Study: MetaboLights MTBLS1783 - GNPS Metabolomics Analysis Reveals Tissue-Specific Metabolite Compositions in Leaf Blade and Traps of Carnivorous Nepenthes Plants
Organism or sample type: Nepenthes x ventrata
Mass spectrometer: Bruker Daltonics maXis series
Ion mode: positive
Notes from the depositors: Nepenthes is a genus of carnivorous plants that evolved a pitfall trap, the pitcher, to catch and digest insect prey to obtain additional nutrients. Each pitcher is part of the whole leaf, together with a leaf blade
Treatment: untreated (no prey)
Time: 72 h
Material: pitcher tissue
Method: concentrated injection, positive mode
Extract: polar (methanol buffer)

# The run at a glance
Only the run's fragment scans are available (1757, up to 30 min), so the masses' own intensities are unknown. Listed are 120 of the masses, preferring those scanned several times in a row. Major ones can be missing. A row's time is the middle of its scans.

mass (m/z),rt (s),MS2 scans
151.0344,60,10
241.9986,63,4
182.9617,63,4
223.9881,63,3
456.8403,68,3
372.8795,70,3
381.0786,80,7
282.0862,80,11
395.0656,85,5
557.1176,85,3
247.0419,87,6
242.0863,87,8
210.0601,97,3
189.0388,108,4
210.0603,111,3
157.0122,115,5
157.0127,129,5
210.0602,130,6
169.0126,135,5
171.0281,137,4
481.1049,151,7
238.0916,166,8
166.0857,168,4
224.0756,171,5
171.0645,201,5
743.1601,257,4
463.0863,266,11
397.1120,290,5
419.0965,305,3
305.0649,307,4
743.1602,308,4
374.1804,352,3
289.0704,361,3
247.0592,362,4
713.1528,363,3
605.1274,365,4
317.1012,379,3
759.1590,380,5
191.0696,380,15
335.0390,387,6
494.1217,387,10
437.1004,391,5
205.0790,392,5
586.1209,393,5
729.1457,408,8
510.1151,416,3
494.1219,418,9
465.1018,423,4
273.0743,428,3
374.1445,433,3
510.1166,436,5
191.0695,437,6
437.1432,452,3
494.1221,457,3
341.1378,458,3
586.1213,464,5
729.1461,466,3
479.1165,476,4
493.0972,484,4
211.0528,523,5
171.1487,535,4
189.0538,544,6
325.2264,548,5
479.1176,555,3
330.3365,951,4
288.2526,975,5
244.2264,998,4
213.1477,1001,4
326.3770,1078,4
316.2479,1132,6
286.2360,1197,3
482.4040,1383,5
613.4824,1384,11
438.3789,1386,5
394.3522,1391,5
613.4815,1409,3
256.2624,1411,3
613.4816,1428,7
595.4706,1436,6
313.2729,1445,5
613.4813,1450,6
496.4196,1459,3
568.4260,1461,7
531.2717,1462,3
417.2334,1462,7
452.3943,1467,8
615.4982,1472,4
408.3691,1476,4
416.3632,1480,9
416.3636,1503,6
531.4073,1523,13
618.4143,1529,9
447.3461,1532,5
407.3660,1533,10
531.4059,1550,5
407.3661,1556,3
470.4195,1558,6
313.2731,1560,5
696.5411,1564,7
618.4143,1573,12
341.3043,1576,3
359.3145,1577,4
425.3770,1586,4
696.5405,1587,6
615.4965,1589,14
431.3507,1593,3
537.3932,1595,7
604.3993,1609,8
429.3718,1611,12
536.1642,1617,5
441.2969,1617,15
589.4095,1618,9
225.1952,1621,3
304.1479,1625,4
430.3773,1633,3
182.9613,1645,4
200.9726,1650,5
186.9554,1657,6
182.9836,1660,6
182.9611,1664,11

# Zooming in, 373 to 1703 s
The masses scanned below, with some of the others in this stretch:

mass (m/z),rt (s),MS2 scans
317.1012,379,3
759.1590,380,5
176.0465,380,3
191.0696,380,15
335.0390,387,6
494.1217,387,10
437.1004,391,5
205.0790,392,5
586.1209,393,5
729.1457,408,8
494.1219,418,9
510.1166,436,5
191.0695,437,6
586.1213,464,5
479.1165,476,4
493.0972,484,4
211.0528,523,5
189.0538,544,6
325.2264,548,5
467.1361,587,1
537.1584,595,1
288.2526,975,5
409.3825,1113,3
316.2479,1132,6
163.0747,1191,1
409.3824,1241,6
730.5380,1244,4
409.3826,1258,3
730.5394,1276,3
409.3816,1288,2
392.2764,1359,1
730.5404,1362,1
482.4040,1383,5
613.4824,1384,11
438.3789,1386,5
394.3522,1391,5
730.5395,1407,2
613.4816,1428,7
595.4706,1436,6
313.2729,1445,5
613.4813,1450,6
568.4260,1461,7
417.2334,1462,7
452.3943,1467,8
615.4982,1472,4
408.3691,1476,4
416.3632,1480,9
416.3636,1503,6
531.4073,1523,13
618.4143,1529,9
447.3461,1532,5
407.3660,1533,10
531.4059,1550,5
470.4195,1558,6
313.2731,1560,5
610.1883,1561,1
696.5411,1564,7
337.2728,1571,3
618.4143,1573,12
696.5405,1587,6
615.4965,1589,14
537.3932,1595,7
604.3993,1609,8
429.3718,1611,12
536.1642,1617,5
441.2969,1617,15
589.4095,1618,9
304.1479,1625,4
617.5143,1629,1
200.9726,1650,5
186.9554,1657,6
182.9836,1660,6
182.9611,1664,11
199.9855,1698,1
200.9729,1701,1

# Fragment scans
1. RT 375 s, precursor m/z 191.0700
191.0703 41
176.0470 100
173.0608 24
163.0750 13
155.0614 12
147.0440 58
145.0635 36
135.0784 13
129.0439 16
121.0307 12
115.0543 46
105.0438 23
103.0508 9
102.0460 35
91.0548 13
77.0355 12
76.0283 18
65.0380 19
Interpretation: Tentative composition C11H11O3+. A better scan would help confirm this. Estimated probability 0.86.
Fragment ions: 191.0703: C11H11O3+ (precursor); 176.0470: C10H8O3+•; 163.0750: C10H11O2+ loss of CO; 147.0440: C9H7O2+ loss of C2H4O; 115.0543: C9H7+ loss of C2H4O3; 102.0460: C8H6+•; 91.0548: C7H7+; 65.0380: C5H5+

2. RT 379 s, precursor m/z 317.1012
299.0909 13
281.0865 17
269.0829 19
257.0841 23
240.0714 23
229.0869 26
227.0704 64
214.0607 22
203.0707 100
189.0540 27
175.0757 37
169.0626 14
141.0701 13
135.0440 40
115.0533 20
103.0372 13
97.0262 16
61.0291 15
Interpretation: Likely formula C17H16O6 ([M+H]+, ion C17H17O6+). Estimated probability 0.89.
Fragment ions: 299.0909: C17H15O5+ loss of H2O; 229.0869: C14H13O3+ loss of C3H4O3; 227.0704: C14H11O3+ loss of C3H6O3; 203.0707: C12H11O3+; 189.0540: C11H9O3+; 175.0757: C11H11O2+; 141.0701: C11H9+; 135.0440: C8H7O2+; 115.0533: C9H7+; 61.0291: C2H5O2+

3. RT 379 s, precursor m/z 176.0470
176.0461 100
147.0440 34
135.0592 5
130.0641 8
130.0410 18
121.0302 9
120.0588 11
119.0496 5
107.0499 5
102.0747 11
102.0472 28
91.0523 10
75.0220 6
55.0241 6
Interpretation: Tentative formulas, best first: C6H11NO3P+, score 0.30. Losses from the precursor: CH2O2 to 130.0410, C2H2O3 to 102.0472.

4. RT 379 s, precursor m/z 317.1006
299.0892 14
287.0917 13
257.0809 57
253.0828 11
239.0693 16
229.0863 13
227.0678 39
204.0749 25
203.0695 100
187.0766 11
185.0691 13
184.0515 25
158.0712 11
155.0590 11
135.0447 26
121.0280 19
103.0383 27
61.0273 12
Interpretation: Composition C17H17O6+; not identified further. Estimated probability 0.99.
Fragment ions: 287.0917: C16H15O5+ loss of CH2O; 257.0809: C15H13O4+ loss of C2H4O2; 229.0863: C14H13O3+ loss of C3H4O3; 203.0695: C12H11O3+; 184.0515: C12H8O2+•; 135.0447: C8H7O2+; 121.0280: C7H5O2+; 103.0383: C4H7O3+

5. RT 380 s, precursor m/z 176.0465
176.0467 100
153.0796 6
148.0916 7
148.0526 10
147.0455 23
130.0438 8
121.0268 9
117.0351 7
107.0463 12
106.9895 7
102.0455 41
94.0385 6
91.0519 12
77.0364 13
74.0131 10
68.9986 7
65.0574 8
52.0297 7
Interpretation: Losses from the precursor: CO to 148.0526.

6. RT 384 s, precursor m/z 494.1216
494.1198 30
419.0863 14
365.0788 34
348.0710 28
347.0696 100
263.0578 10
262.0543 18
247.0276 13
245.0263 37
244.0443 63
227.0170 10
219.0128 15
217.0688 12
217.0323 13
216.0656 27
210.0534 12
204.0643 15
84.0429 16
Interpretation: Likely formula C21H23N3O9S ([M+H]+, ion C21H24N3O9S+). Estimated probability 0.79. Likely class: Carboxylic acids and derivatives.
Fragment ions: 494.1198: C21H24N3O9S+ (precursor); 365.0788: C16H17N2O6S+; 347.0696: C16H15N2O5S+; 262.0543: C13H12NO3S+; 247.0276: C9H11O6S+; 245.0263: C13H9O3S+; 244.0443: C9H10NO7+; 227.0170: C13H7O2S+; 219.0128: C7H7O8+; 217.0323: C12H9O2S+
Possible structures for C21H23N3O9S [M+H]+ (probability): CC1=C(SCC(NC(=O)CCC(N)C(=O)O)C(=O)NCC(=O)O)C(=O)c2c(O)cccc2C1=O (50%); something else (50%)

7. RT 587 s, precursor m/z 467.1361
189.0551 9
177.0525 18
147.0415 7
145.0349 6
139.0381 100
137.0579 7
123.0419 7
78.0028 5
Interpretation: Precursor ion composition C21H17F2N8O3+; no structure assigned.
Fragment ions: 139.0381: C7H7O3+

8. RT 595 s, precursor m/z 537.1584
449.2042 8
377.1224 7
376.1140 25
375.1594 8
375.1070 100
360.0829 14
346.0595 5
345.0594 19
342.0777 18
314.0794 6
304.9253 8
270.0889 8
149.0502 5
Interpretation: Likely formula C25H28O13 ([M+H]+, ion C25H29O13+). Estimated probability 0.97.
Fragment ions: 377.1224: C19H21O8+; 376.1140: C19H20O8+•; 375.1070: C19H19O8+; 360.0829: C18H16O8+•; 345.0594: C17H13O8+

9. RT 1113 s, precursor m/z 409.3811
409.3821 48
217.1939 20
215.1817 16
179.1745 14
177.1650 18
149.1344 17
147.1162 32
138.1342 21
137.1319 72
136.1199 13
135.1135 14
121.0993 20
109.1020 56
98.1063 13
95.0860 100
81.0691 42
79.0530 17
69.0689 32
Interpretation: Tentative composition C30H49+. A better scan would help confirm this. Estimated probability 0.90.
Fragment ions: 409.3821: C30H49+ (precursor); 147.1162: C11H15+; 137.1319: C10H17+; 109.1020: C8H13+; 95.0860: C7H11+; 81.0691: C6H9+
Possible structures (probability): 3-Epilupeol, C=C(C)C1CCC2(C)CCC3(C)C(CCC4C5(C)CCC(O)C(C)(C)C5CCC43C)C12 as [M+H-H2O]+ (17%); arabidiol, CC(C)=CCCC(C)=CCCC(C)(O)C1CCC2C1(C)CCC1C(C)(C)C(O)CCC12C as [M+H-2H2O]+ (3%); something else (80%)

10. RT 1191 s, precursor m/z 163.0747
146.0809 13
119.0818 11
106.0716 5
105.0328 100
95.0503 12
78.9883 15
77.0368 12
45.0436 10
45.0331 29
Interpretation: Likely formula C10H10O2 ([M+H]+, ion C10H11O2+). Estimated probability 0.97.
Fragment ions: 105.0328: C7H5O+ loss of C3H6O; 45.0331: C2H5O+
Possible structures for C10H10O2 [M+H]+ (probability): Benzoylacetone, CC(=O)CC(=O)c1ccccc1 (44%); 1-(7-methoxycyclohepta-1,3,4,6-tetraen-1-yl)ethanone, COC1=CC=C=CC=C1C(C)=O (16%); Allyl benzoate, C=CCOC(=O)c1ccccc1 (10%); something else (30%)

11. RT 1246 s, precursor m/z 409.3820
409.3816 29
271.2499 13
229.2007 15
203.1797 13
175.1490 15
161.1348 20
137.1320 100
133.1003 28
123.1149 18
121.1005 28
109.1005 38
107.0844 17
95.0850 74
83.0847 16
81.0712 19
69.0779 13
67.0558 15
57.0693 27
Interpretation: Composition C30H49+; not identified further. Estimated probability 0.99.
Fragment ions: 409.3816: C30H49+ (precursor); 203.1797: C15H23+; 175.1490: C13H19+; 137.1320: C10H17+; 133.1003: C10H13+; 121.1005: C9H13+; 109.1005: C8H13+; 95.0850: C7H11+; 83.0847: C6H11+; 57.0693: C4H9+
Possible structures (probability): obtusifoliol, C=C(CCC(C)C1CCC2(C)C3=C(CCC12C)C1(C)CCC(O)C(C)C1CC3)C(C)C as [M+H-H2O]+ (8%); CCC(C=CC(C)C1CCC2C3CC=C4CC(OC)CCC4(C)C3CCC12C)C(C)C as [M+H-H2O]+ (8%); C=C(C)C1CCC2(C)CCC3(C)C(CCC4C5(C)CCC(=C(C)C)C5CCC43C)C12 as [M+H]+ (6%); CC1CCC2(C)C(=CCC3C2CCC2(C)C(C(C)C=CC4CCCCC4)CCC32)C1 as [M+H]+ (5%); something else (73%)

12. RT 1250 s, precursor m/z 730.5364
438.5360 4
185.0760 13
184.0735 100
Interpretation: [M+H]+ of PC 32:2, C40H76NO8P (rule-based lipid annotation).
Fragment ions: 184.0735: C5H15NO4P+

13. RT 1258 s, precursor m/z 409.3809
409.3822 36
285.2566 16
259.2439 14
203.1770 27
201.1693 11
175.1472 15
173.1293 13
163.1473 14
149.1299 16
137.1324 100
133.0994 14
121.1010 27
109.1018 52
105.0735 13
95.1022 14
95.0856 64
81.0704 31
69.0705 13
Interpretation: Composition C30H49+; not identified further. Estimated probability 0.99.
Fragment ions: 409.3822: C30H49+ (precursor); 285.2566: C21H33+; 163.1473: C12H19+; 137.1324: C10H17+; 121.1010: C9H13+; 109.1018: C8H13+; 95.0856: C7H11+; 81.0704: C6H9+; 69.0705: C5H9+
Possible structures (probability): 3-Epilupeol, C=C(C)C1CCC2(C)CCC3(C)C(CCC4C5(C)CCC(O)C(C)(C)C5CCC43C)C12 as [M+H-H2O]+ (26%); C=C(C)C1CCC2(C)CCC3(C)C(CCC4C5(C)CCC(=C(C)C)C5CCC43C)C12 as [M+H]+ (8%); something else (66%)

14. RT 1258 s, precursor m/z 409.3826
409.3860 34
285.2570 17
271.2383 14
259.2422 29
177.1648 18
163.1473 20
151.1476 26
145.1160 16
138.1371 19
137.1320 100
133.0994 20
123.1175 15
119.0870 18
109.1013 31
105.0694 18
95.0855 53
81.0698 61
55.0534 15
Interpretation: Composition C30H49+; not identified further. Estimated probability 1.00.
Fragment ions: 409.3860: C30H49+ (precursor); 285.2570: C21H33+; 259.2422: C19H31+; 177.1648: C13H21+; 163.1473: C12H19+; 151.1476: C11H19+; 137.1320: C10H17+; 123.1175: C9H15+; 109.1013: C8H13+; 105.0694: C8H9+; 95.0855: C7H11+; 81.0698: C6H9+; 55.0534: C4H7+

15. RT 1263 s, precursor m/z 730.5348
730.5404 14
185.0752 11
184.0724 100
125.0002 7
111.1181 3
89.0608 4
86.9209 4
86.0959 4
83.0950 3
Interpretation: phosphatidylcholine; PC 32:2; C40H76NO8P; [M+H]+. Sum composition; the individual chains are not resolved.
Fragment ions: 730.5404: C40H77NO8P+ (precursor); 184.0724: C5H15NO4P+; 125.0002: C2H6O4P+; 86.0959: C5H12N+

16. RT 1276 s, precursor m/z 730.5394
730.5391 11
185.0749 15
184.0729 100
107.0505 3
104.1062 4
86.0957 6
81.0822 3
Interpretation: PC 32:2, C40H76NO8P, [M+H]+; phosphatidylcholine by its class-specific fragments.
Fragment ions: 730.5391: C40H77NO8P+ (precursor); 184.0729: C5H15NO4P+; 86.0957: C5H12N+

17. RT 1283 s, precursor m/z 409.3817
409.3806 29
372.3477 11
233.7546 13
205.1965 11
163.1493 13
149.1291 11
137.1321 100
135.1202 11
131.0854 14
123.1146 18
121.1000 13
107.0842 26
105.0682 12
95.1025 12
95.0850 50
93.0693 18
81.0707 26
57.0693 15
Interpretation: Composition C30H49+; not identified further. Estimated probability 0.94.
Fragment ions: 409.3806: C30H49+ (precursor); 137.1321: C10H17+; 131.0854: C10H11+; 95.0850: C7H11+; 93.0693: C7H9+; 81.0707: C6H9+; 57.0693: C4H9+

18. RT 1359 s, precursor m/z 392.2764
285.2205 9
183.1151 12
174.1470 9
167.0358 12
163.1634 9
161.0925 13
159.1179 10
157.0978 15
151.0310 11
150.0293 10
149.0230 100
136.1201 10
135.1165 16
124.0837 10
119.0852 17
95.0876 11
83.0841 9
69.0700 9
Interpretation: Small ions: 161.0925 C6H13N2O3+, 157.0978 C7H13N2O2+, 135.1165 C10H15+, 119.0852 C9H11+, 69.0700 C5H9+.

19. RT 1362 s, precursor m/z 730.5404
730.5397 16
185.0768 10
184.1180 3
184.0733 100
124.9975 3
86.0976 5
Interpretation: Composition C40H77NO8P+; not identified further. Estimated probability 1.00. Likely class: Glycerophospholipids.
Fragment ions: 730.5397: C40H77NO8P+ (precursor); 184.0733: C5H15NO4P+

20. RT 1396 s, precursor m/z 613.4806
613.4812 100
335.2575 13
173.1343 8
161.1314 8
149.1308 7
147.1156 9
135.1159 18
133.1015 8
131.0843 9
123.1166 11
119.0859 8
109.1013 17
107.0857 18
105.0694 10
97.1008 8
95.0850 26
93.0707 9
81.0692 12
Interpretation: Likely formula C39H64O5 ([M+H]+, ion C39H65O5+). Estimated probability 0.92. Likely class: Glycerolipids.
Fragment ions: 613.4812: C39H65O5+ (precursor); 335.2575: C21H35O3+; 133.1015: C10H13+; 123.1166: C9H15+; 119.0859: C9H11+; 109.1013: C8H13+; 107.0857: C8H11+; 105.0694: C8H9+; 97.1008: C7H13+; 95.0850: C7H11+; 93.0707: C7H9+; 81.0692: C6H9+

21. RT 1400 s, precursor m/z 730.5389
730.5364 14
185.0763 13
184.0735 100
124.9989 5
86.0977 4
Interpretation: Lipid: PC 32:2 (C40H76NO8P, [M+H]+). Only the total of carbons and double bonds is known.
Fragment ions: 730.5364: C40H77NO8P+ (precursor); 184.0735: C5H15NO4P+; 124.9989: C2H6O4P+

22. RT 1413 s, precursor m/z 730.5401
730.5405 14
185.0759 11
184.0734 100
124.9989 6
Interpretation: Composition C40H77NO8P+; not identified further. Estimated probability 1.00. Likely class: Glycerophospholipids.
Fragment ions: 730.5405: C40H77NO8P+ (precursor); 184.0734: C5H15NO4P+

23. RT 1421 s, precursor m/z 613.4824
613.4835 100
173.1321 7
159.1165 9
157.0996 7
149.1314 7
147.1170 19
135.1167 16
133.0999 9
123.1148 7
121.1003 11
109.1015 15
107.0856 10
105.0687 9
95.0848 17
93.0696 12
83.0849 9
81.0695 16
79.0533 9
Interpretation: Composition C39H65O5+; not identified further. Estimated probability 0.98. Likely class: Glycerolipids.
Fragment ions: 613.4835: C39H65O5+ (precursor); 173.1321: C13H17+; 159.1165: C12H15+; 147.1170: C11H15+; 135.1167: C10H15+; 121.1003: C9H13+; 109.1015: C8H13+; 107.0856: C8H11+; 95.0848: C7H11+; 93.0696: C7H9+; 83.0849: C6H11+; 81.0695: C6H9+; 79.0533: C6H7+

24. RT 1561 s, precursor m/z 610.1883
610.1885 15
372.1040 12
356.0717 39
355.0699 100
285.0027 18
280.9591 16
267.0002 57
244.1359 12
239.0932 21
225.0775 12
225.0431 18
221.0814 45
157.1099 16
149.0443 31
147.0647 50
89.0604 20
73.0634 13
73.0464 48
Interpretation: Small ions: 89.0604 C4H9O2+.

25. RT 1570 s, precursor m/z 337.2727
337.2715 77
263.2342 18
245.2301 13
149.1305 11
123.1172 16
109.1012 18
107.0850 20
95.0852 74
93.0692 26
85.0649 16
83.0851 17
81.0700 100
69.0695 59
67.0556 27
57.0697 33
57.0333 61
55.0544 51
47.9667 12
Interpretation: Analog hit: MG 18:1 | [M+H-H2O]+ | delta -2.0157 | -H2. Ion formula C21H37O3+. The link is tentative.
Fragment ions: 337.2715: C21H37O3+ (precursor); 123.1172: C9H15+; 109.1012: C8H13+; 107.0850: C8H11+; 95.0852: C7H11+; 93.0692: C7H9+; 85.0649: C5H9O+; 83.0851: C6H11+; 81.0700: C6H9+; 69.0695: C5H9+; 57.0697: C4H9+; 57.0333: C3H5O+; 55.0544: C4H7+

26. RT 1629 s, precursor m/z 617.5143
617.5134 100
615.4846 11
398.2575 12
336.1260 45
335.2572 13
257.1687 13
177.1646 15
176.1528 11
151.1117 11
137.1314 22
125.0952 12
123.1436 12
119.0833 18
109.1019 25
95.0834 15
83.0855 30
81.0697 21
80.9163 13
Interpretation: Small ions: 151.1117 C10H15O+, 109.1019 C8H13+, 83.0855 C6H11+, 81.0697 C6H9+.

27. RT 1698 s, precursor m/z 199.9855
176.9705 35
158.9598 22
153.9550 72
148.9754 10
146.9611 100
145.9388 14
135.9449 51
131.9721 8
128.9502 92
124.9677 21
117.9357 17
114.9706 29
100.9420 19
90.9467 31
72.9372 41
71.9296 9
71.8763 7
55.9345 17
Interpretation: Likely inorganic or metal-containing ion. Estimated probability 0.80.

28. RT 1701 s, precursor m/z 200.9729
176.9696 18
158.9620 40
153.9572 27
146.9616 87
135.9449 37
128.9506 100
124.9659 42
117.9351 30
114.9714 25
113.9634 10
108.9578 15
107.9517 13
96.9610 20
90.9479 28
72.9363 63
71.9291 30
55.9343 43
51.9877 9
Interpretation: Likely inorganic or metal-containing ion. Estimated probability 0.80.

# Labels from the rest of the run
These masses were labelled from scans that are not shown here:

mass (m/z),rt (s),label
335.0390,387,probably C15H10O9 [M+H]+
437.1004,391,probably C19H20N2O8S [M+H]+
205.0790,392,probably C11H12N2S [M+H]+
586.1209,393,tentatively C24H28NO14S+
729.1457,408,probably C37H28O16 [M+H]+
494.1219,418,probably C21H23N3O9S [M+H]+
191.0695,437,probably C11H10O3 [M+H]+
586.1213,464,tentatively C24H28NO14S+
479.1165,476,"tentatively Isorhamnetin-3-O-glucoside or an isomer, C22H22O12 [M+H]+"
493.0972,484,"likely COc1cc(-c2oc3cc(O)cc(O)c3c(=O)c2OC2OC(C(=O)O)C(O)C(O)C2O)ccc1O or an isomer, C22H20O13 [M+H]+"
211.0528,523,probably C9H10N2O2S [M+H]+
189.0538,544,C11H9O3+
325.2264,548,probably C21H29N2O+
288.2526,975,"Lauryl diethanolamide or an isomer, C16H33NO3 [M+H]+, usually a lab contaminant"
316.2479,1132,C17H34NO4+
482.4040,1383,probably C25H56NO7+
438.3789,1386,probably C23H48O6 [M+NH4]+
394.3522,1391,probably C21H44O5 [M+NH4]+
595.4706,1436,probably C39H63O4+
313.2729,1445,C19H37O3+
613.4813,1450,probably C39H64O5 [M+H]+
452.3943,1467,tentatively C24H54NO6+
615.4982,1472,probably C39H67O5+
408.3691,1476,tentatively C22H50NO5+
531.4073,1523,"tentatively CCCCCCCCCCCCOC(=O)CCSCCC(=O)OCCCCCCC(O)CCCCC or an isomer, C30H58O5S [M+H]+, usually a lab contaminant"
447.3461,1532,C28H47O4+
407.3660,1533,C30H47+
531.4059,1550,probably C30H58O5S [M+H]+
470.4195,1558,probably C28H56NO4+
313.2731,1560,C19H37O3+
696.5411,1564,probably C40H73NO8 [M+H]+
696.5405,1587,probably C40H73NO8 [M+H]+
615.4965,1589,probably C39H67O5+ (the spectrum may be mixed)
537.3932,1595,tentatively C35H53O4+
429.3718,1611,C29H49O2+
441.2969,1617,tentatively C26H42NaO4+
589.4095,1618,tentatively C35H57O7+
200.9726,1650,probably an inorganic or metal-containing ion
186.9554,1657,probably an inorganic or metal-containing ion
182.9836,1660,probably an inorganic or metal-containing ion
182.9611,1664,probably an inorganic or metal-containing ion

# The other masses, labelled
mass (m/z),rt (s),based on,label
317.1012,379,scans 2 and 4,probably C17H16O6 [M+H]+
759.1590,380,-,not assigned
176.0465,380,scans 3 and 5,not assigned
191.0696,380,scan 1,tentatively C11H11O3+
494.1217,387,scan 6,probably C21H23N3O9S [M+H]+
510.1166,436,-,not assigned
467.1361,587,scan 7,C21H17F2N8O3+
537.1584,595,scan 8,probably C25H28O13 [M+H]+
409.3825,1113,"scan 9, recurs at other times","tentatively C30H49+ (perhaps background, or a peak's tail)"
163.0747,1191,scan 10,probably C10H10O2 [M+H]+
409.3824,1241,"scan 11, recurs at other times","C30H49+ (perhaps background, or a peak's tail)"
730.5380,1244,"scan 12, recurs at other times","PC 32:2, C40H76NO8P [M+H]+ (perhaps background, or a peak's tail)"
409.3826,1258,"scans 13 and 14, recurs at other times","C30H49+ (perhaps background, or a peak's tail)"
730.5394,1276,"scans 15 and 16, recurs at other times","PC 32:2, C40H76NO8P [M+H]+ (perhaps background, or a peak's tail)"
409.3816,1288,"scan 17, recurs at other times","C30H49+ (perhaps background, or a peak's tail)"
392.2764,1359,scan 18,not assigned
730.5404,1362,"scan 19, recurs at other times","C40H77NO8P+ (perhaps background, or a peak's tail)"
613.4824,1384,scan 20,probably C39H64O5 [M+H]+
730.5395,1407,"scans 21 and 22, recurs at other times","PC 32:2, C40H76NO8P [M+H]+ (perhaps background, or a peak's tail)"
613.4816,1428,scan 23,C39H65O5+
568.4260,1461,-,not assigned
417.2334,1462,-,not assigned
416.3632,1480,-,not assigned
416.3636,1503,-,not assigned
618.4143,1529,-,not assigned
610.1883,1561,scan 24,not assigned
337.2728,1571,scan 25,C21H37O3+
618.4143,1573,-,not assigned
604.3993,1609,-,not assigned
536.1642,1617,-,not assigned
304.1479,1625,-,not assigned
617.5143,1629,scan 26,not assigned
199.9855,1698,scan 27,probably an inorganic or metal-containing ion
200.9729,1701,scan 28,probably an inorganic or metal-containing ion